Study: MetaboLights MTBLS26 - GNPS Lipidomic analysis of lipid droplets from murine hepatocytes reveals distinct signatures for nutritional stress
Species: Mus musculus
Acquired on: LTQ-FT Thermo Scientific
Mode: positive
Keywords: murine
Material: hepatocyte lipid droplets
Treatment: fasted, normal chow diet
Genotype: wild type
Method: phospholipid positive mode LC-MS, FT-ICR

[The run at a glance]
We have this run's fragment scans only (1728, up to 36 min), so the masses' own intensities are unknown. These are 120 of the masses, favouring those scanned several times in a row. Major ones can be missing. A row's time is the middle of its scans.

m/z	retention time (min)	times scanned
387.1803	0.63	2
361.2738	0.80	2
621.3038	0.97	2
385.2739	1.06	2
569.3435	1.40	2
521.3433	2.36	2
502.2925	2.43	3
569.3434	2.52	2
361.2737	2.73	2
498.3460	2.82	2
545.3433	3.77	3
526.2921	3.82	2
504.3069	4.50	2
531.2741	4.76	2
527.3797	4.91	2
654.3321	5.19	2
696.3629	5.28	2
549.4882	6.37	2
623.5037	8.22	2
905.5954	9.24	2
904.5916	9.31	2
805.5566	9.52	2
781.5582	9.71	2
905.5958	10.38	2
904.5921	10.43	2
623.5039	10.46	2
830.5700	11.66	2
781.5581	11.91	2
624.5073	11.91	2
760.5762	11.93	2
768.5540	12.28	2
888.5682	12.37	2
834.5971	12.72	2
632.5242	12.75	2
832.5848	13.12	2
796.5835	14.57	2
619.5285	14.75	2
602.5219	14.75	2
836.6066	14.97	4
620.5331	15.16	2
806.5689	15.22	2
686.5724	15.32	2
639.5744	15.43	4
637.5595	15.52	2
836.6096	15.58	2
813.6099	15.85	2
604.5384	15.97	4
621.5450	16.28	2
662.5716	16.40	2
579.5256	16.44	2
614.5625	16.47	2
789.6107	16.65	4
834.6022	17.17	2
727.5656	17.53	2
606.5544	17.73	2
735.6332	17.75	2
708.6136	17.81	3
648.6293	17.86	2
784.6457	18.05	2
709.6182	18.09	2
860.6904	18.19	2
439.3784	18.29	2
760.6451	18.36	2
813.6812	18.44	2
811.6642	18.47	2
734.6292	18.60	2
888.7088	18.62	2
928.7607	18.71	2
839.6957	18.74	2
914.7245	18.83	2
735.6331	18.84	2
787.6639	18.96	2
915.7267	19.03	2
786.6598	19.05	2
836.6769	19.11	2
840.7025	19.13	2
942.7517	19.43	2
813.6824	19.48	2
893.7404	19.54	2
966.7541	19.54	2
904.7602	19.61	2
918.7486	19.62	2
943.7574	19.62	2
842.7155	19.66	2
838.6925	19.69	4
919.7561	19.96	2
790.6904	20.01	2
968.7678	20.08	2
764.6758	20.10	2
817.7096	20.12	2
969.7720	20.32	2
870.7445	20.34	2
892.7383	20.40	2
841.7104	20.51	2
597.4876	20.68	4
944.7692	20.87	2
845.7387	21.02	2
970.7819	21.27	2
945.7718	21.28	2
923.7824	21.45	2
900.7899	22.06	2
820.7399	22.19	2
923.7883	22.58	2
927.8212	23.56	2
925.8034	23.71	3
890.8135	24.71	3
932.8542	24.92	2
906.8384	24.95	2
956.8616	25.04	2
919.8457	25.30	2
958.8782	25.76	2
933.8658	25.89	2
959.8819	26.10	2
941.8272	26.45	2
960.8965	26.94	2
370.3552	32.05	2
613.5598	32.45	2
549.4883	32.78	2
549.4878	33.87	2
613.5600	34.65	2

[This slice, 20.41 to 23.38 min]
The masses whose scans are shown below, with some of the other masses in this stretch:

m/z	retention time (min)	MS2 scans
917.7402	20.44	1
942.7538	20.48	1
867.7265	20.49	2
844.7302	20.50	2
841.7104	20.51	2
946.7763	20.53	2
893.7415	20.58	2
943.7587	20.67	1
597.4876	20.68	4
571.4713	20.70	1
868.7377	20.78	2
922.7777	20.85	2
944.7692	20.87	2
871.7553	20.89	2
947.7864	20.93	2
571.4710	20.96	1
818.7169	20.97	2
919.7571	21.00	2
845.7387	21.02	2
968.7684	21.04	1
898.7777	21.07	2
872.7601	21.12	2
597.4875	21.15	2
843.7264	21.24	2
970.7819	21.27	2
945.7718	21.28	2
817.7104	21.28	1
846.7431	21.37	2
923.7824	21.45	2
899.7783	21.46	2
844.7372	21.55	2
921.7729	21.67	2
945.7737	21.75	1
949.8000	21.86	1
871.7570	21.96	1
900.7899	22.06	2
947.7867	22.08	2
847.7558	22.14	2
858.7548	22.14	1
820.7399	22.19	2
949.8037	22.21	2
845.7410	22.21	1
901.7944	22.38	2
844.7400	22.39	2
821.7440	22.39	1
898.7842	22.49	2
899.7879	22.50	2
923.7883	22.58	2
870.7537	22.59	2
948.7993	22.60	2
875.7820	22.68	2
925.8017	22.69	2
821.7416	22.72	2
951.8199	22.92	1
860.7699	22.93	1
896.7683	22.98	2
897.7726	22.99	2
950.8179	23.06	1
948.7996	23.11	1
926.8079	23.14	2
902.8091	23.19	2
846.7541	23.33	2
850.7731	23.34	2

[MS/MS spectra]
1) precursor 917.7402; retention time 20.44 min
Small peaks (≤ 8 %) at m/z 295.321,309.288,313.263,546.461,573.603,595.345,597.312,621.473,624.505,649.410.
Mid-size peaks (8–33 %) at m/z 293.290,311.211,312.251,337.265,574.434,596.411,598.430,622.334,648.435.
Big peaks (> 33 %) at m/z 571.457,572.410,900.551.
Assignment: Best ion formula, uncertain: C59H98NO6+. The selected precursor is its M+1 isotope peak. Estimated probability 0.79.

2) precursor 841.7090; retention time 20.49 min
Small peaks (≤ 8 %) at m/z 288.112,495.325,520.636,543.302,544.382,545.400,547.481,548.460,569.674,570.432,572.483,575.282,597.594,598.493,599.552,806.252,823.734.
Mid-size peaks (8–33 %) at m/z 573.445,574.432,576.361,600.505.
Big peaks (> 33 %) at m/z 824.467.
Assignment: Best ion formula, uncertain: C53H94NO6+. The selected precursor is its M+1 isotope peak.

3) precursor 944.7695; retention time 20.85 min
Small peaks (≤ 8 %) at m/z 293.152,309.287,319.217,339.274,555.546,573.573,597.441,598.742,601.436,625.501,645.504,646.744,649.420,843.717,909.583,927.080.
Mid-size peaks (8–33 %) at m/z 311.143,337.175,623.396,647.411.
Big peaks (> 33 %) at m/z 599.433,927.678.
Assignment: Ion C61H102NO6+, likely [M+NH4]+ of C61H98O6; structure open. A better scan would help confirm this. Estimated probability 0.83.
Peak formulas, by exact mass:
  293.152: C20H21O2+
  311.143: C23H19O+
  599.433: C37H59O6+

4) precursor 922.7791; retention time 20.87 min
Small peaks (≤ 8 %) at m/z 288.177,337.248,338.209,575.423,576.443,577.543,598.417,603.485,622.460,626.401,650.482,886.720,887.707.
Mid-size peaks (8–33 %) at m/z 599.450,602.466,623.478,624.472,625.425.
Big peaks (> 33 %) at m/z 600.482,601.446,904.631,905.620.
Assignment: Best ion formula, uncertain: C59H102NO6+. The selected precursor is its M+2 isotope peak.

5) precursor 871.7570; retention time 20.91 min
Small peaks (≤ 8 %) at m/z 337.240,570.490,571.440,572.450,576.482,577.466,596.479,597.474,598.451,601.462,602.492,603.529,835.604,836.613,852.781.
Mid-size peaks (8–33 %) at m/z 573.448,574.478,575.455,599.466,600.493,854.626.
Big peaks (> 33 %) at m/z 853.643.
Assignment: Best ion formula, uncertain: C55H100NO6+. The selected precursor is its M+1 isotope peak.

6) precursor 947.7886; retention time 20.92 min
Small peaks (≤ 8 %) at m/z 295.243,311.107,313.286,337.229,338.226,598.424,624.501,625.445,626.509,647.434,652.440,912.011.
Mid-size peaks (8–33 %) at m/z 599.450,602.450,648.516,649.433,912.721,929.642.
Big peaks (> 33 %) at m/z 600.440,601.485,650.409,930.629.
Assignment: Best ion formula, uncertain: C61H104NO6+. The selected precursor is its M+1 isotope peak.

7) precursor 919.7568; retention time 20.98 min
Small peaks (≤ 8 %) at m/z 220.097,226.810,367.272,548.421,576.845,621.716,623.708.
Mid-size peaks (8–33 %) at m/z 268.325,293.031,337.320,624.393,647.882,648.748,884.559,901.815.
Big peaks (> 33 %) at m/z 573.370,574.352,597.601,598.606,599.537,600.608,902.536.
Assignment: Best ion formula, uncertain: C59H100NO6+. The selected precursor is its M+1 isotope peak.

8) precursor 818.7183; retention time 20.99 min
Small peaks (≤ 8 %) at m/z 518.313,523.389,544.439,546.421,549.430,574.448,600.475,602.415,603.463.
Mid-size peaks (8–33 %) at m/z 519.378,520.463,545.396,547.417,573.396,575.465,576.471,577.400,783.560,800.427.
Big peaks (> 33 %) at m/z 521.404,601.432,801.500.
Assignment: Best ion formula, uncertain: C51H96NO6+. A better scan would help confirm this. Much of the strong signal is not assigned to this ion.

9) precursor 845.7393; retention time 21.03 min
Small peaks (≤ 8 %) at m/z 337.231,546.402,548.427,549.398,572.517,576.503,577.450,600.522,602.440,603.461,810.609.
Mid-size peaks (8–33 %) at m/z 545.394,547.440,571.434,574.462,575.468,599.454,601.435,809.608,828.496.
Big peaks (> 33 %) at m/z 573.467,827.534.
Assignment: Best ion formula, uncertain: C53H98NO6+. The selected precursor is its M+1 isotope peak.

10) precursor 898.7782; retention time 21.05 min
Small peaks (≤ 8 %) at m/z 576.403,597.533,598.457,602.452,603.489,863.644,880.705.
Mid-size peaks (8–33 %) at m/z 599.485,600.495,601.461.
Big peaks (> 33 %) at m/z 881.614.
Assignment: Best ion formula, uncertain: C57H104NO6+. A better scan would help confirm this. Much of the strong signal is not assigned to this ion.

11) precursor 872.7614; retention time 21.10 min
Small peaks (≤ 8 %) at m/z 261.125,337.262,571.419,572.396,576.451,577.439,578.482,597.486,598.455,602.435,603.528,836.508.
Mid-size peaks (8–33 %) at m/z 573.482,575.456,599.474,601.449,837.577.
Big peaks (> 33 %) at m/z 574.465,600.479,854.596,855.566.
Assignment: Best ion formula, uncertain: C55H102NO6+. A better scan would help confirm this. Much of the strong signal is not assigned to this ion.

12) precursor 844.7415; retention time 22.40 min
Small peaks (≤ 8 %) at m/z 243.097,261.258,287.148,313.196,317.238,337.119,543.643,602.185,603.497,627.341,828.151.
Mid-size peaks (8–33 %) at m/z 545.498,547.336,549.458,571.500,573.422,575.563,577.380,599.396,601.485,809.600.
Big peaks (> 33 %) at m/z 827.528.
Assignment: Best ion formula, uncertain: C53H98NO6+. Much of the strong signal is not assigned to this ion.

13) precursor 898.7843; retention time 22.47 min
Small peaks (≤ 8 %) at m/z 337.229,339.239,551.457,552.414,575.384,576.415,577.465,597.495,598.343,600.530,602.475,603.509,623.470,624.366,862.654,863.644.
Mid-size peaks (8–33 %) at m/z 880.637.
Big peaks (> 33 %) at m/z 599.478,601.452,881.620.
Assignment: Best ion formula, uncertain: C57H104NO6+. A better scan would help confirm this. Much of the strong signal is not assigned to this ion.

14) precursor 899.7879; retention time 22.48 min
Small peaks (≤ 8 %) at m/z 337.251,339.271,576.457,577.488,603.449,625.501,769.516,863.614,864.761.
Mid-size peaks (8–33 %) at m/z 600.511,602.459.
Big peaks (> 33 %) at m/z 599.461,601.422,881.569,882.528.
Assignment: Best ion formula, uncertain: C57H104NO6+. The selected precursor is its M+1 isotope peak.

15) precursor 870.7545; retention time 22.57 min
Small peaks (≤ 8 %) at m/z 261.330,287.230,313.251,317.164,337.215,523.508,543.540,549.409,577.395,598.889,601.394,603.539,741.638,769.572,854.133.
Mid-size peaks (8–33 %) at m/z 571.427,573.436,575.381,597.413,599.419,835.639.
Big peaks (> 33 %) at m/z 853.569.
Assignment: Best ion formula, uncertain: C55H100NO6+. Much of the strong signal is not assigned to this ion.

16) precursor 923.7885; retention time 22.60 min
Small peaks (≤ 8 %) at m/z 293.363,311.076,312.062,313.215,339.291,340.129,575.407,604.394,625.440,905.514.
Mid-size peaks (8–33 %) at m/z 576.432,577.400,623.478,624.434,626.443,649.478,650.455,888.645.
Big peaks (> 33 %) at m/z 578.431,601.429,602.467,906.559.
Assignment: Best ion formula, uncertain: C59H104NO6+. The selected precursor is its M+1 isotope peak.

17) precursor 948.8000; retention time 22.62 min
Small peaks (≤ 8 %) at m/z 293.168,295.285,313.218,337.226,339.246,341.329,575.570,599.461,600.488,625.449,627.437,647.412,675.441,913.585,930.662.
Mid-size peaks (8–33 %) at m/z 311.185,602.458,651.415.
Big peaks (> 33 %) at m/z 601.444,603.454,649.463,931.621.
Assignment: Best ion formula, uncertain: C61H106NO6+. Much of the strong signal is not assigned to this ion.

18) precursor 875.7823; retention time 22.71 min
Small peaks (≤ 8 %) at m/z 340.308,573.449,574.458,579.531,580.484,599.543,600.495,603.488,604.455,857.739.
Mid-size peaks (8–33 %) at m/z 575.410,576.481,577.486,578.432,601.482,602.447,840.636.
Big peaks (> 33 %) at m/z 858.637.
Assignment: Best ion formula, uncertain: C55H104NO6+. The selected precursor is its M+1 isotope peak.

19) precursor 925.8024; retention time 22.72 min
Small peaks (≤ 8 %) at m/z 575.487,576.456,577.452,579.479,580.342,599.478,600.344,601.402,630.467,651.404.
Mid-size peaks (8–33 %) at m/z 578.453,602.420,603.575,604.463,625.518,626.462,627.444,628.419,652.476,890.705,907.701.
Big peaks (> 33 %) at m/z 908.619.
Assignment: Best ion formula, uncertain: C59H106NO6+. The selected precursor is its M+1 isotope peak.

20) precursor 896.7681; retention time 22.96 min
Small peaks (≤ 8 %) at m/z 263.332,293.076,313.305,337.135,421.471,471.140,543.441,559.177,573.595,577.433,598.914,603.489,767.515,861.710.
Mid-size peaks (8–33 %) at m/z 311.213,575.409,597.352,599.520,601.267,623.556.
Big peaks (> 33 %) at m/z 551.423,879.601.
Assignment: Best ion formula, uncertain: C57H102NO6+. Much of the strong signal is not assigned to this ion.

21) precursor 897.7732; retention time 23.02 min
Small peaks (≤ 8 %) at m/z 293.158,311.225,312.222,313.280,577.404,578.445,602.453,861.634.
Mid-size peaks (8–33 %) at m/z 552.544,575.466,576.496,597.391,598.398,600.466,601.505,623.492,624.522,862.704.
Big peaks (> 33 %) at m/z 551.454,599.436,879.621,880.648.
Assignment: Best ion formula, uncertain: C57H102NO6+. The selected precursor is its M+1 isotope peak. Estimated probability 0.64.

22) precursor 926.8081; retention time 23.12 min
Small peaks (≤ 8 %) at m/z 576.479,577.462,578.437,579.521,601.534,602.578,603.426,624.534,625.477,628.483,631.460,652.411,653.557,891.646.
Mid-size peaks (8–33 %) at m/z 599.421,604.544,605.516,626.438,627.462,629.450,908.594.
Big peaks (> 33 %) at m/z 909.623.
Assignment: Best ion formula, uncertain: C59H106NO6+. The selected precursor is its M+2 isotope peak.

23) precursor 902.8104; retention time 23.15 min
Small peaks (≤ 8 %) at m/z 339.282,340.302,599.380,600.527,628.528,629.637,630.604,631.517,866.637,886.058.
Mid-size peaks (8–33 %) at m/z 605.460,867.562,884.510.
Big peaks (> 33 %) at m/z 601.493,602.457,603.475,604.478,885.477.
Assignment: Best ion formula, uncertain: C57H108NO6+. A better scan would help confirm this. Much of the strong signal is not assigned to this ion.

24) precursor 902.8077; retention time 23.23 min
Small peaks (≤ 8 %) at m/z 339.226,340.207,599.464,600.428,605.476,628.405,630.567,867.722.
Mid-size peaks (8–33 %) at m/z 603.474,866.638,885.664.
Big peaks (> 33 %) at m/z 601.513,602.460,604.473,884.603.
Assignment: Best ion formula, uncertain: C57H108NO6+. A better scan would help confirm this. Much of the strong signal is not assigned to this ion.

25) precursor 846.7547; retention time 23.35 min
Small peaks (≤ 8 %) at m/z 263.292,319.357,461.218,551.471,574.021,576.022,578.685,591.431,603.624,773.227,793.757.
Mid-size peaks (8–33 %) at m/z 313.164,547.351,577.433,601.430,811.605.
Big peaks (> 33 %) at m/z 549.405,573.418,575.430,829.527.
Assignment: Best ion formula, uncertain: C53H100NO6+. A better scan would help confirm this. Much of the strong signal is not assigned to this ion.

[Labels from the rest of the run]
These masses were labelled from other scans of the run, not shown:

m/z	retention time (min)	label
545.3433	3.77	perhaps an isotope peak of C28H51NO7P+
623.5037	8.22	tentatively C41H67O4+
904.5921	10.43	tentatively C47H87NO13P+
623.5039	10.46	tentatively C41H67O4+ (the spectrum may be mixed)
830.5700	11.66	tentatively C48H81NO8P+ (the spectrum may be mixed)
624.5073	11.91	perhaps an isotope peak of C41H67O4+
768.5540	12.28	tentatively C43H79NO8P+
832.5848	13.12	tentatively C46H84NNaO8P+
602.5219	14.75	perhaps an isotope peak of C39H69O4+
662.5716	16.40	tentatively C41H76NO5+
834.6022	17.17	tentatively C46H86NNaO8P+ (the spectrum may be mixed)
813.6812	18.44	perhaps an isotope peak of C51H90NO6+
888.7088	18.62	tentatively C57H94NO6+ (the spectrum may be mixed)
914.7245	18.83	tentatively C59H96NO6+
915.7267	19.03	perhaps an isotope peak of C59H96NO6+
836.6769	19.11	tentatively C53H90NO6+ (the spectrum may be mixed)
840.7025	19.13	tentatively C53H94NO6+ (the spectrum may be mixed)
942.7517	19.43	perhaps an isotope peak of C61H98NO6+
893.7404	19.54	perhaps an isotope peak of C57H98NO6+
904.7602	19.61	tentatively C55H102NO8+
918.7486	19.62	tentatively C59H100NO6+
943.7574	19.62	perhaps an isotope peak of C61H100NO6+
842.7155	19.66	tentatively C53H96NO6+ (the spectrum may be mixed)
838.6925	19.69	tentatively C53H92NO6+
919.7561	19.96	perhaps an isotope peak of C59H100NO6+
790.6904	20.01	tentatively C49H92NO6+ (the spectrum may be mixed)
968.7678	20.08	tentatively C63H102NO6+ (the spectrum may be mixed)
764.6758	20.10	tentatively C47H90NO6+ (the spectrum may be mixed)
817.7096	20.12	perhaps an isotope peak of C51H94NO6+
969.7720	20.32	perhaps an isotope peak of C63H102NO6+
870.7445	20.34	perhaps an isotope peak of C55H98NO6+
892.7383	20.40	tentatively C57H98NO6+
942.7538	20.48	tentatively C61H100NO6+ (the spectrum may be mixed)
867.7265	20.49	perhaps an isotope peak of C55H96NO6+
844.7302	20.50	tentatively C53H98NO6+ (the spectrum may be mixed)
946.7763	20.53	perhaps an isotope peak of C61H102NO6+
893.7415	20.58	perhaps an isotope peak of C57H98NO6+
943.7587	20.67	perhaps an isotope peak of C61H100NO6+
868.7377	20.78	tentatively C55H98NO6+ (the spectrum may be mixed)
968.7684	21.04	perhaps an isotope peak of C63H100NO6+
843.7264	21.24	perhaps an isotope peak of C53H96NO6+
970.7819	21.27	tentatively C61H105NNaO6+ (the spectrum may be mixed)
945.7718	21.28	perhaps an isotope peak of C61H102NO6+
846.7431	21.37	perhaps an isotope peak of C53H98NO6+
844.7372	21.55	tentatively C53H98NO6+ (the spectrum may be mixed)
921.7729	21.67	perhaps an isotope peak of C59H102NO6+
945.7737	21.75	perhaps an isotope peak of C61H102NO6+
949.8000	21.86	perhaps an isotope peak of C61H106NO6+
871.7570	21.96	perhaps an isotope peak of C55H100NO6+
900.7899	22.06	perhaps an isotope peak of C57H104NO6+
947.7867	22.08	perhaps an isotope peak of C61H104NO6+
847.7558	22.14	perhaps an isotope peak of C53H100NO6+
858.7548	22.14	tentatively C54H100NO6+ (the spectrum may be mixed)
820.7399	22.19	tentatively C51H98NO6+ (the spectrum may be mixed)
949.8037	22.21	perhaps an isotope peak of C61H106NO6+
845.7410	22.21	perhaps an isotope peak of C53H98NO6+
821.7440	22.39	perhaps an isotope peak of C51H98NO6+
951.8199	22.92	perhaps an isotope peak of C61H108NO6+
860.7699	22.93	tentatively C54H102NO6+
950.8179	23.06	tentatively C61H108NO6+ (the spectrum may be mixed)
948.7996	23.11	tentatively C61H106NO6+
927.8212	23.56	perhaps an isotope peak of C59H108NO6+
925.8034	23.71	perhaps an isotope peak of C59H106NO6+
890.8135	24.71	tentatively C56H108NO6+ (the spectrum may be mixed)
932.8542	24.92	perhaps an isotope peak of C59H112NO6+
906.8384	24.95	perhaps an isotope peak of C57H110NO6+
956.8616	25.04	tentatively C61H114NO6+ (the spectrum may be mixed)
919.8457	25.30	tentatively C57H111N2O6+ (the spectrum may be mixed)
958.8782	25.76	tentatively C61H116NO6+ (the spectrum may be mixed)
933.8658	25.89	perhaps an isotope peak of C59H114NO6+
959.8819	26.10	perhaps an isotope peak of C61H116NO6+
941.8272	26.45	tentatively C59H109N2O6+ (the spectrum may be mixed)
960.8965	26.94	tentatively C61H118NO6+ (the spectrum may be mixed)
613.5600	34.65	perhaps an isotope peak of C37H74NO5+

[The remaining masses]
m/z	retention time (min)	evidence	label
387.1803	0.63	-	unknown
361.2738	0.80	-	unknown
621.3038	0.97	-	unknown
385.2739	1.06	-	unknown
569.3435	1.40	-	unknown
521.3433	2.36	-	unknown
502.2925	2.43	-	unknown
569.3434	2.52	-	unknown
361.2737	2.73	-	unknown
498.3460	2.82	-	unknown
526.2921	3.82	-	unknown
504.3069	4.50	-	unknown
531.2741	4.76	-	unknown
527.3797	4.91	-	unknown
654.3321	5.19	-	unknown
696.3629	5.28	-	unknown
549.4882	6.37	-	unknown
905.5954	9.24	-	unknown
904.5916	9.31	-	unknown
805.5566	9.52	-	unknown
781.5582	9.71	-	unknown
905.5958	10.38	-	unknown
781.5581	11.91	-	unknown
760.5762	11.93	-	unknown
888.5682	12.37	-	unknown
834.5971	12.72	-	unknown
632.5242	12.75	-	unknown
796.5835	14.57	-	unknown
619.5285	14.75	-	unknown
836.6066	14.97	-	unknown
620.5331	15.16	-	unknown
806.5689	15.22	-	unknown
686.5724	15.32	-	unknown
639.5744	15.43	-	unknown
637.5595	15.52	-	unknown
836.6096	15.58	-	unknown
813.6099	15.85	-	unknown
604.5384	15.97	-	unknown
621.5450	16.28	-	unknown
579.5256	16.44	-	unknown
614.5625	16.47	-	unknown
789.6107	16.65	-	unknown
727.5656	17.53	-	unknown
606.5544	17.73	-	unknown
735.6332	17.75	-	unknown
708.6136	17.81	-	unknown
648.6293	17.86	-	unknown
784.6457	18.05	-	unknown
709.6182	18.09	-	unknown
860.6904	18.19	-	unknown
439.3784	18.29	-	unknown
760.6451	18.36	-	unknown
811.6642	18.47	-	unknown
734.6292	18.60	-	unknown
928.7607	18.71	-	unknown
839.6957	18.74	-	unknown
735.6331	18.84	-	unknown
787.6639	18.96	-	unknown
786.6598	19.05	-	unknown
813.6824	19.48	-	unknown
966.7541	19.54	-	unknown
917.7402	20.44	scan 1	perhaps an isotope peak of C59H98NO6+
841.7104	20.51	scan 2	perhaps an isotope peak of C53H94NO6+
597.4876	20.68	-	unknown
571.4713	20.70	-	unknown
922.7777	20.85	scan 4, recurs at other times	perhaps an isotope peak of C59H102NO6+ (perhaps background, or a peak's tail)
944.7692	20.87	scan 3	probably C61H98O6 [M+NH4]+
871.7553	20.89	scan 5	perhaps an isotope peak of C55H100NO6+
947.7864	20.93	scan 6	perhaps an isotope peak of C61H104NO6+
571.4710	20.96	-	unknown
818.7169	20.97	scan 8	tentatively C51H96NO6+ (the spectrum may be mixed)
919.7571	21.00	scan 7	perhaps an isotope peak of C59H100NO6+
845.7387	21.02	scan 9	perhaps an isotope peak of C53H98NO6+
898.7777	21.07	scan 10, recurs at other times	tentatively C57H104NO6+ (the spectrum may be mixed) (perhaps background, or a peak's tail)
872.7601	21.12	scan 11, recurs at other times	tentatively C55H102NO6+ (the spectrum may be mixed) (perhaps background, or a peak's tail)
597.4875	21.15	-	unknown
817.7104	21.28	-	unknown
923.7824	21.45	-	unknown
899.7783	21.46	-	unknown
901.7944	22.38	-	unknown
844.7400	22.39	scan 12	tentatively C53H98NO6+ (the spectrum may be mixed)
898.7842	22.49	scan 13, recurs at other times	tentatively C57H104NO6+ (the spectrum may be mixed) (perhaps background, or a peak's tail)
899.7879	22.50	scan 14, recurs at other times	perhaps an isotope peak of C57H104NO6+ (perhaps background, or a peak's tail)
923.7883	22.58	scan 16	perhaps an isotope peak of C59H104NO6+
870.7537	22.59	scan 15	tentatively C55H100NO6+ (the spectrum may be mixed)
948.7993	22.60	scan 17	tentatively C61H106NO6+ (the spectrum may be mixed)
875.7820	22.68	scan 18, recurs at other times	perhaps an isotope peak of C55H104NO6+ (perhaps background, or a peak's tail)
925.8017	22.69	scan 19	perhaps an isotope peak of C59H106NO6+
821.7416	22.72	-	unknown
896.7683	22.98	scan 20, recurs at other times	tentatively C57H102NO6+ (the spectrum may be mixed) (perhaps background, or a peak's tail)
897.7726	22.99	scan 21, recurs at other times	perhaps an isotope peak of C57H102NO6+ (perhaps background, or a peak's tail)
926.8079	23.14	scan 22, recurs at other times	perhaps an isotope peak of C59H106NO6+ (perhaps background, or a peak's tail)
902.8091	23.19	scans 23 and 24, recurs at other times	tentatively C57H108NO6+ (the spectrum may be mixed) (perhaps background, or a peak's tail)
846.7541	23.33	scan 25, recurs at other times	tentatively C53H100NO6+ (the spectrum may be mixed) (perhaps background, or a peak's tail)
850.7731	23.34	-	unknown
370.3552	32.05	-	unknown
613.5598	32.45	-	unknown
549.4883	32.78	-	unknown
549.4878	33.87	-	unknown